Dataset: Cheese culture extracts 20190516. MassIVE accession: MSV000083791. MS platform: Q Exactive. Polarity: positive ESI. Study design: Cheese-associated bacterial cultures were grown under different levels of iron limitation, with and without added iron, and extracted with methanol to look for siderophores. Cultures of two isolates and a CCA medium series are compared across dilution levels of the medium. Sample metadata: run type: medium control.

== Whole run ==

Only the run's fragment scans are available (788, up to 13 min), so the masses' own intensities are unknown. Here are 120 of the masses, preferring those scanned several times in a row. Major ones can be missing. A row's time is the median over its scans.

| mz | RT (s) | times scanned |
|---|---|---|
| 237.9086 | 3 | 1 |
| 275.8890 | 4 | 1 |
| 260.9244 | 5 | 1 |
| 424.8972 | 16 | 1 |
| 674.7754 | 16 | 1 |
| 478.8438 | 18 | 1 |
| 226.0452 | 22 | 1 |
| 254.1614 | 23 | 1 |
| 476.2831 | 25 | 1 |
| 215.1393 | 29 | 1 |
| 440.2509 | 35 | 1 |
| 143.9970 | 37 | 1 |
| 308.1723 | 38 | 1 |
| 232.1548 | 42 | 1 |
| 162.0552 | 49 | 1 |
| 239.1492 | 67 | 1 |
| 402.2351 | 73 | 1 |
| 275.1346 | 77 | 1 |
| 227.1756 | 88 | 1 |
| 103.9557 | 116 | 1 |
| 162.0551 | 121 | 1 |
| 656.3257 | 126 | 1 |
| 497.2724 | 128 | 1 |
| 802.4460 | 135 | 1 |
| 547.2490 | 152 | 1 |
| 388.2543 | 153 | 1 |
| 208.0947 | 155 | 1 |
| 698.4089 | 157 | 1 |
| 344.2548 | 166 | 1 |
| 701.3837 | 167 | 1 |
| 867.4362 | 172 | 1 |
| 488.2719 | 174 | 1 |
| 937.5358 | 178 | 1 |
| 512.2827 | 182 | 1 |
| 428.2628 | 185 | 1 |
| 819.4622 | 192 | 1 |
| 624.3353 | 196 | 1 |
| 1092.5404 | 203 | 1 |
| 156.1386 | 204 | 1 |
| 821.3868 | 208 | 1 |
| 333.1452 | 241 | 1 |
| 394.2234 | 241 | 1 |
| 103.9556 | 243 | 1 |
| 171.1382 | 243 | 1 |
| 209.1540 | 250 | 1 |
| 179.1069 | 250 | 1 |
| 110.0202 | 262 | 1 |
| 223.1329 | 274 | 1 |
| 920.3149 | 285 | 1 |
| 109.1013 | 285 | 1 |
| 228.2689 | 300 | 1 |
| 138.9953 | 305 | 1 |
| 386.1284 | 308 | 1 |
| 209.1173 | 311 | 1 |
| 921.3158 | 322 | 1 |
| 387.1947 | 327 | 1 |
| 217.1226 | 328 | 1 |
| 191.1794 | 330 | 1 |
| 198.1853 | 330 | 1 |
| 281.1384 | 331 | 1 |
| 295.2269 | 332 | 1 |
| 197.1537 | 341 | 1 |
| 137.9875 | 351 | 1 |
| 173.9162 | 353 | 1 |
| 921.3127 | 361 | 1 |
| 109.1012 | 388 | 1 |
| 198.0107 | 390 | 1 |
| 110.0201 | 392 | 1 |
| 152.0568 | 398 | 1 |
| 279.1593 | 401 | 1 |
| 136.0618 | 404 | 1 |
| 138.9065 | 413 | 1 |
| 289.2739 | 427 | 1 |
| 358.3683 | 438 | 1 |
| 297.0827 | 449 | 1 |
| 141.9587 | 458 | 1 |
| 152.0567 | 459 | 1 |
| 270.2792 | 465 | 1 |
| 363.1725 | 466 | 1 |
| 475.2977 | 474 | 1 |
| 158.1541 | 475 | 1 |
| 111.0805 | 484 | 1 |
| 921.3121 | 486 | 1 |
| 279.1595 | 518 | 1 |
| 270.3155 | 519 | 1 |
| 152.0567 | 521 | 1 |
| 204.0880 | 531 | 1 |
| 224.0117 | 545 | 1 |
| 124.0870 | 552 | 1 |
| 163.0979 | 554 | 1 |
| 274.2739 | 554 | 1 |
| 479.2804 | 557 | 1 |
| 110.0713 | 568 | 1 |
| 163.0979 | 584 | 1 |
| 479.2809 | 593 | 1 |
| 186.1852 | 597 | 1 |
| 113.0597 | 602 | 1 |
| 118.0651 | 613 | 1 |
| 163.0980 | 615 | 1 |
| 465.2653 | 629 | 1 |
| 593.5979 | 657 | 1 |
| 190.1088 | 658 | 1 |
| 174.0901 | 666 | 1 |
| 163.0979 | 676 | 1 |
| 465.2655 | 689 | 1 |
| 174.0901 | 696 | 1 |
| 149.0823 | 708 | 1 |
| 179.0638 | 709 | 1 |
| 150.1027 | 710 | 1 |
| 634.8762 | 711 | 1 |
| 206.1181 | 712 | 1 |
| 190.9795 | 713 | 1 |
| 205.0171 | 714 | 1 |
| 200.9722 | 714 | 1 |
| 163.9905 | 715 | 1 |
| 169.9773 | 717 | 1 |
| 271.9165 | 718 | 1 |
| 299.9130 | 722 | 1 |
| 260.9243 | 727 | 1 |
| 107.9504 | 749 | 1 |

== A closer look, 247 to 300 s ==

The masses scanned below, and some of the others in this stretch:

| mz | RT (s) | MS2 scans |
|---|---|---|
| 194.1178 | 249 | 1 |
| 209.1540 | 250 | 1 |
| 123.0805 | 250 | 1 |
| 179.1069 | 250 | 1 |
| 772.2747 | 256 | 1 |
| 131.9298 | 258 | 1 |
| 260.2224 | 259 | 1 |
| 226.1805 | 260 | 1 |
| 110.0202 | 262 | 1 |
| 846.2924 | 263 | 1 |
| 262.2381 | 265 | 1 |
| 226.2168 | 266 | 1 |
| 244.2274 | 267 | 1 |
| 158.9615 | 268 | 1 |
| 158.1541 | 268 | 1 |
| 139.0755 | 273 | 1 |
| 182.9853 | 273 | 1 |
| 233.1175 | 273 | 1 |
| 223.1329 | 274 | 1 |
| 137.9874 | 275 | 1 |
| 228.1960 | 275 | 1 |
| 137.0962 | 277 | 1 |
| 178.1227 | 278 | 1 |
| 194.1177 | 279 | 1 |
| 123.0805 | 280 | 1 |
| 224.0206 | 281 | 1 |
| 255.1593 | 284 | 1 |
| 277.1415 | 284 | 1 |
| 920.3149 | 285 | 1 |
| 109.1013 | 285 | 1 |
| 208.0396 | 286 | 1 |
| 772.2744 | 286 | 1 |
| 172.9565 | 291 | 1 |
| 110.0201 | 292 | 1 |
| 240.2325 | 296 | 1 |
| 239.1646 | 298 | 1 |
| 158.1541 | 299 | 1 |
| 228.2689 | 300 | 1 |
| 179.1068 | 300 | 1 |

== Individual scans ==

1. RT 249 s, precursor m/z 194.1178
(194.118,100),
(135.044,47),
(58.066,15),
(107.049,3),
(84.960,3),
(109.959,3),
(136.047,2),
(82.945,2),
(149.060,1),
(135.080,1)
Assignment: Ion C11H16NO2+, likely [M]+ of C11H16NO2; structure open. Confidence 0.87.
Fragment ions:
  58.066 = C3H8N+
  107.049 = C7H7O+ (C4H9NO lost)
  135.044 = C8H7O2+ (C3H9N lost)
  194.118 = precursor
Chance of each structure for C11H16NO2 [M]+:
  (4-carboxyphenyl)methyl-trimethylazanium, C[N+](C)(C)Cc1ccc(C(=O)O)cc1 (55%)
  (3-carboxyphenyl)methyl-trimethylazanium, C[N+](C)(C)Cc1cccc(C(=O)O)c1 (6%)
  none of these (39%)

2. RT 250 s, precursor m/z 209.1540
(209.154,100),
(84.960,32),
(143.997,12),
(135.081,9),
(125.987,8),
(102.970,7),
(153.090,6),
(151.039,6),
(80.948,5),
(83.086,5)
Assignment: Ion C13H21O2+, likely [M+H]+ of C13H20O2; structure open.

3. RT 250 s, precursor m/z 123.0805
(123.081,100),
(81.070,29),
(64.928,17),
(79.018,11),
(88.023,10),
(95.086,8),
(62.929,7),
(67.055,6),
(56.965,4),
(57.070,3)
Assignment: Ion C8H11O+, likely [M+H]+ of C8H10O; structure open. Confidence 0.96.
Fragment ions:
  57.070 = C4H9+ (C4H2O lost)
  67.055 = C5H7+ (C3H4O lost)
  79.018 = C5H3O+ (C3H8 lost)
  81.070 = C6H9+ (C2H2O lost)
  95.086 = C7H11+ (CO lost)
  123.081 = precursor
Chance of each structure for C8H10O [M+H]+:
  2-Phenylethanol, OCCc1ccccc1 (5%)
  2-Methylbenzyl alcohol, Cc1ccccc1CO (5%)
  4-Methylbenzyl alcohol, Cc1ccc(CO)cc1 (4%)
  3-methylbenzyl alcohol, Cc1cccc(CO)c1 (4%)
  1-Phenylethanol, CC(O)c1ccccc1 (4%)
  none of these (78%)

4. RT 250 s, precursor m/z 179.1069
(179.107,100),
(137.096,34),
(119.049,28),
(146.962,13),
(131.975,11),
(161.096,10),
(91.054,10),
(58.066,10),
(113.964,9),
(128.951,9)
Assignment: Ion C11H15O2+, likely [M+H]+ of C11H14O2; structure open. Confidence 0.84.
Fragment ions:
  91.054 = C7H7+ (C4H8O2 lost)
  119.049 = C8H7O+ (C3H8O lost)
  137.096 = C9H13O+ (C2H2O lost)
  161.096 = C11H13O+ (H2O lost)
  179.107 = precursor
Chance of each structure for C11H14O2 [M+H]+:
  Pestalafuranone F, CC=CC1=C(C=CCC)COC1=O (16%)
  none of these (84%)

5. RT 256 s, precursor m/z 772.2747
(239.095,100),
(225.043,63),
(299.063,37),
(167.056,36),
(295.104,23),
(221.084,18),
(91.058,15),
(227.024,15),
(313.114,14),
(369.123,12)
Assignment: Likely siloxane background ion. Confidence 0.95.

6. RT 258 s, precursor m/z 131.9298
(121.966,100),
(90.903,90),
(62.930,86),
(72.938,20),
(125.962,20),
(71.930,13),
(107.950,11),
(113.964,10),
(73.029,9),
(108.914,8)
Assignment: Likely inorganic or metal-containing ion. Confidence 0.80.

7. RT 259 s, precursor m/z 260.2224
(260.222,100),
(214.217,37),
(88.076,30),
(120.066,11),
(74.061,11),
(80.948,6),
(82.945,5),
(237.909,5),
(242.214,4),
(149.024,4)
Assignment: Ion C14H30NO3+, likely [M+H]+ of C14H29NO3; structure open. Confidence 0.95. Likely class: Carboxylic acids and derivatives.
Fragment ions:
  74.061 = C3H8NO+
  88.076 = C4H10NO+
  120.066 = C4H10NO3+
  214.217 = C13H28NO+ (CH2O2 lost)
  260.222 = precursor
Chance of each structure for C14H29NO3 [M+H]+:
  CCCCCCCCCCN(CCO)CC(=O)O (in silico) (7%)
  CCCCCCCCCCNC(C(=O)O)C(C)O (4%)
  none of these (89%)

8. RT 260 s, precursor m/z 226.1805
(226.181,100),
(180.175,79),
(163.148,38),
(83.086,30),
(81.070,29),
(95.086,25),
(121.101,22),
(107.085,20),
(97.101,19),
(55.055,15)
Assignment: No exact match. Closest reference: FA 13:1;O2 ([M+H-H2O]+ 227.1642), shifted by -0.9840 (+HN -O). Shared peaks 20, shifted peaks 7. That gives C13H24NO2+. Most simply O replaced by NH (such as acid to amide), position undetermined. The link is tentative.
Fragment ions:
  55.055 = C4H7+
  81.070 = C6H9+
  83.086 = C6H11+
  95.086 = C7H11+
  97.101 = C7H13+
  107.085 = C8H11+
  121.101 = C9H13+
  163.148 = C12H19+ (CH5NO2 lost)
  180.175 = C12H22N+ (CH2O2 lost)
  226.181 = precursor

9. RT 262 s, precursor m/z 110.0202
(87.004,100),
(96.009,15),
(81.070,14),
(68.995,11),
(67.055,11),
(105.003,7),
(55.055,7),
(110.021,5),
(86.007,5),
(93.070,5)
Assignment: No formula scored well. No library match.

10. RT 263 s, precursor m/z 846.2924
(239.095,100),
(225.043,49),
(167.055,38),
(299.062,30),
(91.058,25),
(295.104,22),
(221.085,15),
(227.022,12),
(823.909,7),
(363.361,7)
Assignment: Likely siloxane background ion. Confidence 0.95.

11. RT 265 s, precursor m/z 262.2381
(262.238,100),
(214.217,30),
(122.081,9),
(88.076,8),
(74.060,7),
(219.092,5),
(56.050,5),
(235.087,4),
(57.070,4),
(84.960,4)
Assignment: [M+H]+ of C14H31NO3; a weak lead is N,N-bis(2-hydroxyethyl)decan-1-amine oxide, CCCCCCCCCC[N+]([O-])(CCO)CCO or something close to it. Confidence 0.63.
Fragment ions:
  56.050 = C3H6N+
  57.070 = C4H9+
  74.060 = C3H8NO+
  88.076 = C4H10NO+
  122.081 = C4H12NO3+
  214.217 = C13H28NO+ (CH4O2 lost)
  262.238 = precursor

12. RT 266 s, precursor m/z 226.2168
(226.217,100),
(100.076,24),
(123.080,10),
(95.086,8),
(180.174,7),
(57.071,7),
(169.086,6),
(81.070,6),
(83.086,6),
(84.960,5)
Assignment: The ion is C14H28NO+. Confidence 0.99.
Fragment ions:
  57.071 = C4H9+
  81.070 = C6H9+
  83.086 = C6H11+
  95.086 = C7H11+
  100.076 = C5H10NO+
  123.080 = C8H11O+
  180.174 = C12H22N+ (C2H6O lost)
  226.217 = precursor

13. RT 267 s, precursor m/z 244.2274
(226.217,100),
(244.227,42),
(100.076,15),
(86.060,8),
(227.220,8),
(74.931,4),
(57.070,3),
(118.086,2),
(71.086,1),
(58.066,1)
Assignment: Ion C14H30NO2+, likely [M+H]+ of C14H29NO2; structure open. Confidence 0.95.
Fragment ions:
  86.060 = C4H8NO+
  100.076 = C5H10NO+
  226.217 = C14H28NO+ (H2O lost)
  244.227 = precursor

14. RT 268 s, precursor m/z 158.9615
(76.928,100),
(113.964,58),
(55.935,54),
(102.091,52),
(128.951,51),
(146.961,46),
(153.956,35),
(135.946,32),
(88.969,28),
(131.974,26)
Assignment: Likely salt cluster ion. Confidence 0.80.

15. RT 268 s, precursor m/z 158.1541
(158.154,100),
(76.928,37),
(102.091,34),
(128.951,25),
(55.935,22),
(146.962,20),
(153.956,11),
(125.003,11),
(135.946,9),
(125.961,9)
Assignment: Ion C9H20NO+, likely [M+H]+ of C9H19NO; structure open.

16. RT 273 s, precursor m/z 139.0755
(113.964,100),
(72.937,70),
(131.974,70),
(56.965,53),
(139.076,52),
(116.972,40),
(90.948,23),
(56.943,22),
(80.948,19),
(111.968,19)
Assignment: Ion C8H11O2+, likely [M+H]+ of C8H10O2; structure open. Some main peaks are unassigned, so the spectrum may be mixed.

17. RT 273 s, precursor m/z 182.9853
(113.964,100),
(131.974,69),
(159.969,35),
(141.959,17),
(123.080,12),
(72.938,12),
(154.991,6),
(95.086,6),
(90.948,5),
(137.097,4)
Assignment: Likely inorganic or metal-containing ion. Confidence 0.80.

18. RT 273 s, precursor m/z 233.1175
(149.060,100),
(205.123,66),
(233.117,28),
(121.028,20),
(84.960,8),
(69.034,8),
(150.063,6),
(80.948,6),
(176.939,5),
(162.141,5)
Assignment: The ion is C14H17O3+. Confidence 1.00. Likely class: Organooxygen compounds.
Fragment ions:
  69.034 = C4H5O+
  121.028 = C7H5O2+
  149.060 = C9H9O2+ (C5H8O lost)
  205.123 = C13H17O2+ (CO lost)
  233.117 = precursor

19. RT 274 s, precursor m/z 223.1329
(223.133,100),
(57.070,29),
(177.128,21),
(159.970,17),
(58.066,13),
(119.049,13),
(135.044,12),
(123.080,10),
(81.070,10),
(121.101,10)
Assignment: Ion C13H19O3+, likely [M+H]+ of C13H18O3; structure open. Confidence 0.76.
Fragment ions:
  57.070 = C4H9+
  81.070 = C6H9+
  119.049 = C8H7O+
  121.101 = C9H13+
  123.080 = C8H11O+
  135.044 = C8H7O2+ (C5H12O lost)
  177.128 = C12H17O+ (CH2O2 lost)
  223.133 = precursor

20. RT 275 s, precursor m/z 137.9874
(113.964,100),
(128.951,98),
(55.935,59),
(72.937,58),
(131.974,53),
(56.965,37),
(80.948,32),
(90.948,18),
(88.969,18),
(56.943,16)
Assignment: Likely inorganic or metal-containing ion. Confidence 0.80.

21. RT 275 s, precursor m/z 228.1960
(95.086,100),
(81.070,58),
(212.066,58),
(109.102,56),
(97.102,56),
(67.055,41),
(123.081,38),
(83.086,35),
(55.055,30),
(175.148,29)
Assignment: The ion is C13H26NO2+. Confidence 1.00.
Fragment ions:
  55.055 = C4H7+
  67.055 = C5H7+
  81.070 = C6H9+
  83.086 = C6H11+
  95.086 = C7H11+
  97.102 = C7H13+
  109.102 = C8H13+
  123.081 = C8H11O+
  175.148 = C13H19+ (2 H2O + NH3 lost)

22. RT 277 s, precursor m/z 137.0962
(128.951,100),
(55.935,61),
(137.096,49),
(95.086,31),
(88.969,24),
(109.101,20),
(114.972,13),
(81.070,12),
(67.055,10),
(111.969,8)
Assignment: Best ion formula, uncertain: C9H13O+. Some main peaks are unassigned, so the spectrum may be mixed.

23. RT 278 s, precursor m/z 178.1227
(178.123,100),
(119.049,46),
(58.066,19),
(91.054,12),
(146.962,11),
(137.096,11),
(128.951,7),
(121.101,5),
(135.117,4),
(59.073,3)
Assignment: Ion C11H16NO+, likely [M]+ of C11H16NO; structure open. Confidence 0.84.
Fragment ions:
  58.066 = C3H8N+
  91.054 = C7H7+ (C4H9NO lost)
  119.049 = C8H7O+ (C3H9N lost)
  121.101 = C9H13+ (C2H3NO lost)
  135.117 = C10H15+ (HNCO lost)
  137.096 = C9H13O+ (C2H3N lost)
  178.123 = precursor
Chance of each structure for C11H16NO [M]+:
  (2-formylphenyl)methyl-trimethylazanium, C[N+](C)(C)Cc1ccccc1C=O (18%)
  trimethyl(phenacyl)azanium, C[N+](C)(C)CC(=O)c1ccccc1 (14%)
  (3-formylphenyl)methyl-trimethylazanium, C[N+](C)(C)Cc1cccc(C=O)c1 (12%)
  (4-formylphenyl)methyl-trimethylazanium, C[N+](C)(C)Cc1ccc(C=O)cc1 (10%)
  none of these (46%)

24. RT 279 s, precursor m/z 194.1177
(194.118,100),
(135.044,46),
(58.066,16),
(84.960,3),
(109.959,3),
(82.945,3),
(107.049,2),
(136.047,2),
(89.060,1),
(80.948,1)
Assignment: Ion C11H16NO2+, likely [M]+ of C11H16NO2; structure open. Confidence 0.86.
Fragment ions:
  58.066 = C3H8N+
  107.049 = C7H7O+ (C4H9NO lost)
  135.044 = C8H7O2+ (C3H9N lost)
  194.118 = precursor
Chance of each structure for C11H16NO2 [M]+:
  (4-carboxyphenyl)methyl-trimethylazanium, C[N+](C)(C)Cc1ccc(C(=O)O)cc1 (54%)
  (3-carboxyphenyl)methyl-trimethylazanium, C[N+](C)(C)Cc1cccc(C(=O)O)c1 (6%)
  none of these (40%)

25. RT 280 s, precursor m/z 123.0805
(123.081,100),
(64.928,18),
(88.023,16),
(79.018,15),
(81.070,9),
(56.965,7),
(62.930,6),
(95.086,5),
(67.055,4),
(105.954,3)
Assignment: Ion C8H11O+, likely [M+H]+ of C8H10O; structure open.

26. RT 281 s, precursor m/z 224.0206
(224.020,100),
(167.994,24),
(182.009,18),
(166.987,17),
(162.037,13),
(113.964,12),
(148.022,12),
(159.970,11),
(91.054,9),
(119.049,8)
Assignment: Best ion formula, uncertain: C10H10NOS2+. Confidence 0.51.
Fragment ions:
  91.054 = C7H7+
  119.049 = C8H7O+
  148.022 = C8H6NS+ (C2H4OS lost)
  162.037 = C9H8NS+ (CH2OS lost)
  166.987 = C7H5NS2+•
  167.994 = C7H6NS2+ (C3H4O lost)
  182.009 = C8H8NS2+ (C2H2O lost)
  224.020 = precursor
Chance of each structure for C10H9NOS2 [M+H]+:
  1-(1,3-benzothiazol-2-ylsulfanyl)propan-2-one, CC(=O)CSc1nc2ccccc2s1 (34%)
  none of these (66%)

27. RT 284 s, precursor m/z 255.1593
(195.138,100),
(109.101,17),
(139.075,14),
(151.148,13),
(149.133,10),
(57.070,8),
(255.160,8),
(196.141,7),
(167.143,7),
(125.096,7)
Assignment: The ion is C14H23O4+. Confidence 0.99.
Fragment ions:
  57.070 = C4H9+
  109.101 = C8H13+
  125.096 = C8H13O+
  139.075 = C8H11O2+
  149.133 = C11H17+
  151.148 = C11H19+
  167.143 = C11H19O+ (C3H4O3 lost)
  195.138 = C12H19O2+ (C2H4O2 lost)
  255.160 = precursor

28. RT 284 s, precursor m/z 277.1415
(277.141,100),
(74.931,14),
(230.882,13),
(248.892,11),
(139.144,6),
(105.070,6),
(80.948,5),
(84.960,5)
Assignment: Best ion formula, uncertain: C14H22NaO4+. A better scan would help confirm this.

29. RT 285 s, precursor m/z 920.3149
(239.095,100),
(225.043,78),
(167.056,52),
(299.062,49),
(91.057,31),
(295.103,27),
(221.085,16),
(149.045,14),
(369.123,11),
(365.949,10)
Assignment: Likely siloxane background ion. Confidence 0.95.

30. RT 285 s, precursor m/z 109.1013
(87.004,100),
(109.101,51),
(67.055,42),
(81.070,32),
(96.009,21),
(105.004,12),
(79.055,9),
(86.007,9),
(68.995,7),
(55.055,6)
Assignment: The ion is C8H13+. A better scan would help confirm this.

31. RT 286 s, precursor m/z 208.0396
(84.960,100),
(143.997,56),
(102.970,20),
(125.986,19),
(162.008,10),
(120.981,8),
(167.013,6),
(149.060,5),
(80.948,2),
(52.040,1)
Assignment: Reads as calcium adduct ion (CaC7H10N3O2+). Confidence 0.80.

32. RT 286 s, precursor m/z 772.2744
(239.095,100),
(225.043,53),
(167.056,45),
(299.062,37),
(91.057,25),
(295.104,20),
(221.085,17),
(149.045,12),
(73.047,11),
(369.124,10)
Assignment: Likely siloxane background ion. Confidence 0.95.

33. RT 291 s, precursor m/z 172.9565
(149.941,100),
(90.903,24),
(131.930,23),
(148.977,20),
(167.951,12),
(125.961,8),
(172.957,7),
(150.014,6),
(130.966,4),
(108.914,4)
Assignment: Likely inorganic or metal-containing ion. Confidence 0.80.

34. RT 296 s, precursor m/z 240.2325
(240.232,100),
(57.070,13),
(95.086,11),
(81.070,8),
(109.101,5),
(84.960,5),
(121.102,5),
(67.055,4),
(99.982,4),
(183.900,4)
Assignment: The ion is C15H30NO+. Confidence 0.97.
Fragment ions:
  57.070 = C4H9+
  67.055 = C5H7+
  81.070 = C6H9+
  95.086 = C7H11+
  109.101 = C8H13+
  121.102 = C9H13+
  240.232 = precursor

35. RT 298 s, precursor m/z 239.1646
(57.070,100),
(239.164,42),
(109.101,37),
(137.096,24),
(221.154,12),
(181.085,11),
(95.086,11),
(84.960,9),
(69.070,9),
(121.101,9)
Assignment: The ion is C14H23O3+. Confidence 1.00.
Fragment ions:
  57.070 = C4H9+
  69.070 = C5H9+
  95.086 = C7H11+
  109.101 = C8H13+
  121.101 = C9H13+
  137.096 = C9H13O+
  181.085 = C10H13O3+ (C4H10 lost)
  221.154 = C14H21O2+ (H2O lost)
  239.164 = precursor

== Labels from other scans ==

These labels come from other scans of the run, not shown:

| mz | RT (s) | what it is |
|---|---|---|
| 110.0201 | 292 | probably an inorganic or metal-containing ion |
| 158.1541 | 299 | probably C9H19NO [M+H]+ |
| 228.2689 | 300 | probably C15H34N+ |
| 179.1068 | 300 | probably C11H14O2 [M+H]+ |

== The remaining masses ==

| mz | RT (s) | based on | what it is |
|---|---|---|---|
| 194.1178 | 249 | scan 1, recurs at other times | probably C11H16NO2 [M]+ (perhaps background, or a peak's tail) |
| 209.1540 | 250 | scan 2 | probably C13H20O2 [M+H]+ |
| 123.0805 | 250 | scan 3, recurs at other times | probably C8H10O [M+H]+ (perhaps background, or a peak's tail) |
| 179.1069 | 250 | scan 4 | probably C11H14O2 [M+H]+ |
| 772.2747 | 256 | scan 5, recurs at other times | probably a siloxane background ion (perhaps background, or a peak's tail) |
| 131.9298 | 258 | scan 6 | probably an inorganic or metal-containing ion |
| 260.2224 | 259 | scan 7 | probably C14H29NO3 [M+H]+ |
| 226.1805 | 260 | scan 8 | C13H24NO2+ |
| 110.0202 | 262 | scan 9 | unassigned |
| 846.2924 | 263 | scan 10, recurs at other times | probably a siloxane background ion (perhaps background, or a peak's tail) |
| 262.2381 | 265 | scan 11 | tentatively N,N-bis(2-hydroxyethyl)decan-1-amine oxide or an isomer, C14H31NO3 [M+H]+, usually a lab contaminant |
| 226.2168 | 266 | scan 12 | C14H28NO+ |
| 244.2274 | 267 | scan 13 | probably C14H29NO2 [M+H]+ |
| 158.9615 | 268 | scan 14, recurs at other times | probably a salt cluster ion (perhaps background, or a peak's tail) |
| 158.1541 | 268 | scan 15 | probably C9H19NO [M+H]+ |
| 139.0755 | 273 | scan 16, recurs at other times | probably C8H10O2 [M+H]+ (the spectrum may be mixed) (perhaps background, or a peak's tail) |
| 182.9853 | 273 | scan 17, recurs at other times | probably an inorganic or metal-containing ion (perhaps background, or a peak's tail) |
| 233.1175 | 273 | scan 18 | C14H17O3+ |
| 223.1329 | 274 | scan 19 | probably C13H18O3 [M+H]+ |
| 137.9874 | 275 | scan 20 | probably an inorganic or metal-containing ion |
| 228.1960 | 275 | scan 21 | C13H26NO2+ |
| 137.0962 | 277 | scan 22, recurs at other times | tentatively C9H13O+ (the spectrum may be mixed) (perhaps background, or a peak's tail) |
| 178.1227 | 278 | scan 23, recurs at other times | probably C11H16NO [M]+ (perhaps background, or a peak's tail) |
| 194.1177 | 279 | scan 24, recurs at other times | probably C11H16NO2 [M]+ (perhaps background, or a peak's tail) |
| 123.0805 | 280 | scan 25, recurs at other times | probably C8H10O [M+H]+ (perhaps background, or a peak's tail) |
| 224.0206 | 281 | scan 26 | tentatively C10H10NOS2+ |
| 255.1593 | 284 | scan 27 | C14H23O4+ |
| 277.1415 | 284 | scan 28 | tentatively C14H22NaO4+ |
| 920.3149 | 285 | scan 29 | probably a siloxane background ion |
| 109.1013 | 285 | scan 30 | probably C8H13+ |
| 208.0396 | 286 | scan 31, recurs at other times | probably a calcium adduct ion (perhaps background, or a peak's tail) |
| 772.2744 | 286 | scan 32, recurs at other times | probably a siloxane background ion (perhaps background, or a peak's tail) |
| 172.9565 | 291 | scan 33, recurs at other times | probably an inorganic or metal-containing ion (perhaps background, or a peak's tail) |
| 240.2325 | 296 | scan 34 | C15H30NO+ |
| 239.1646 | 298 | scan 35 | C14H23O3+ |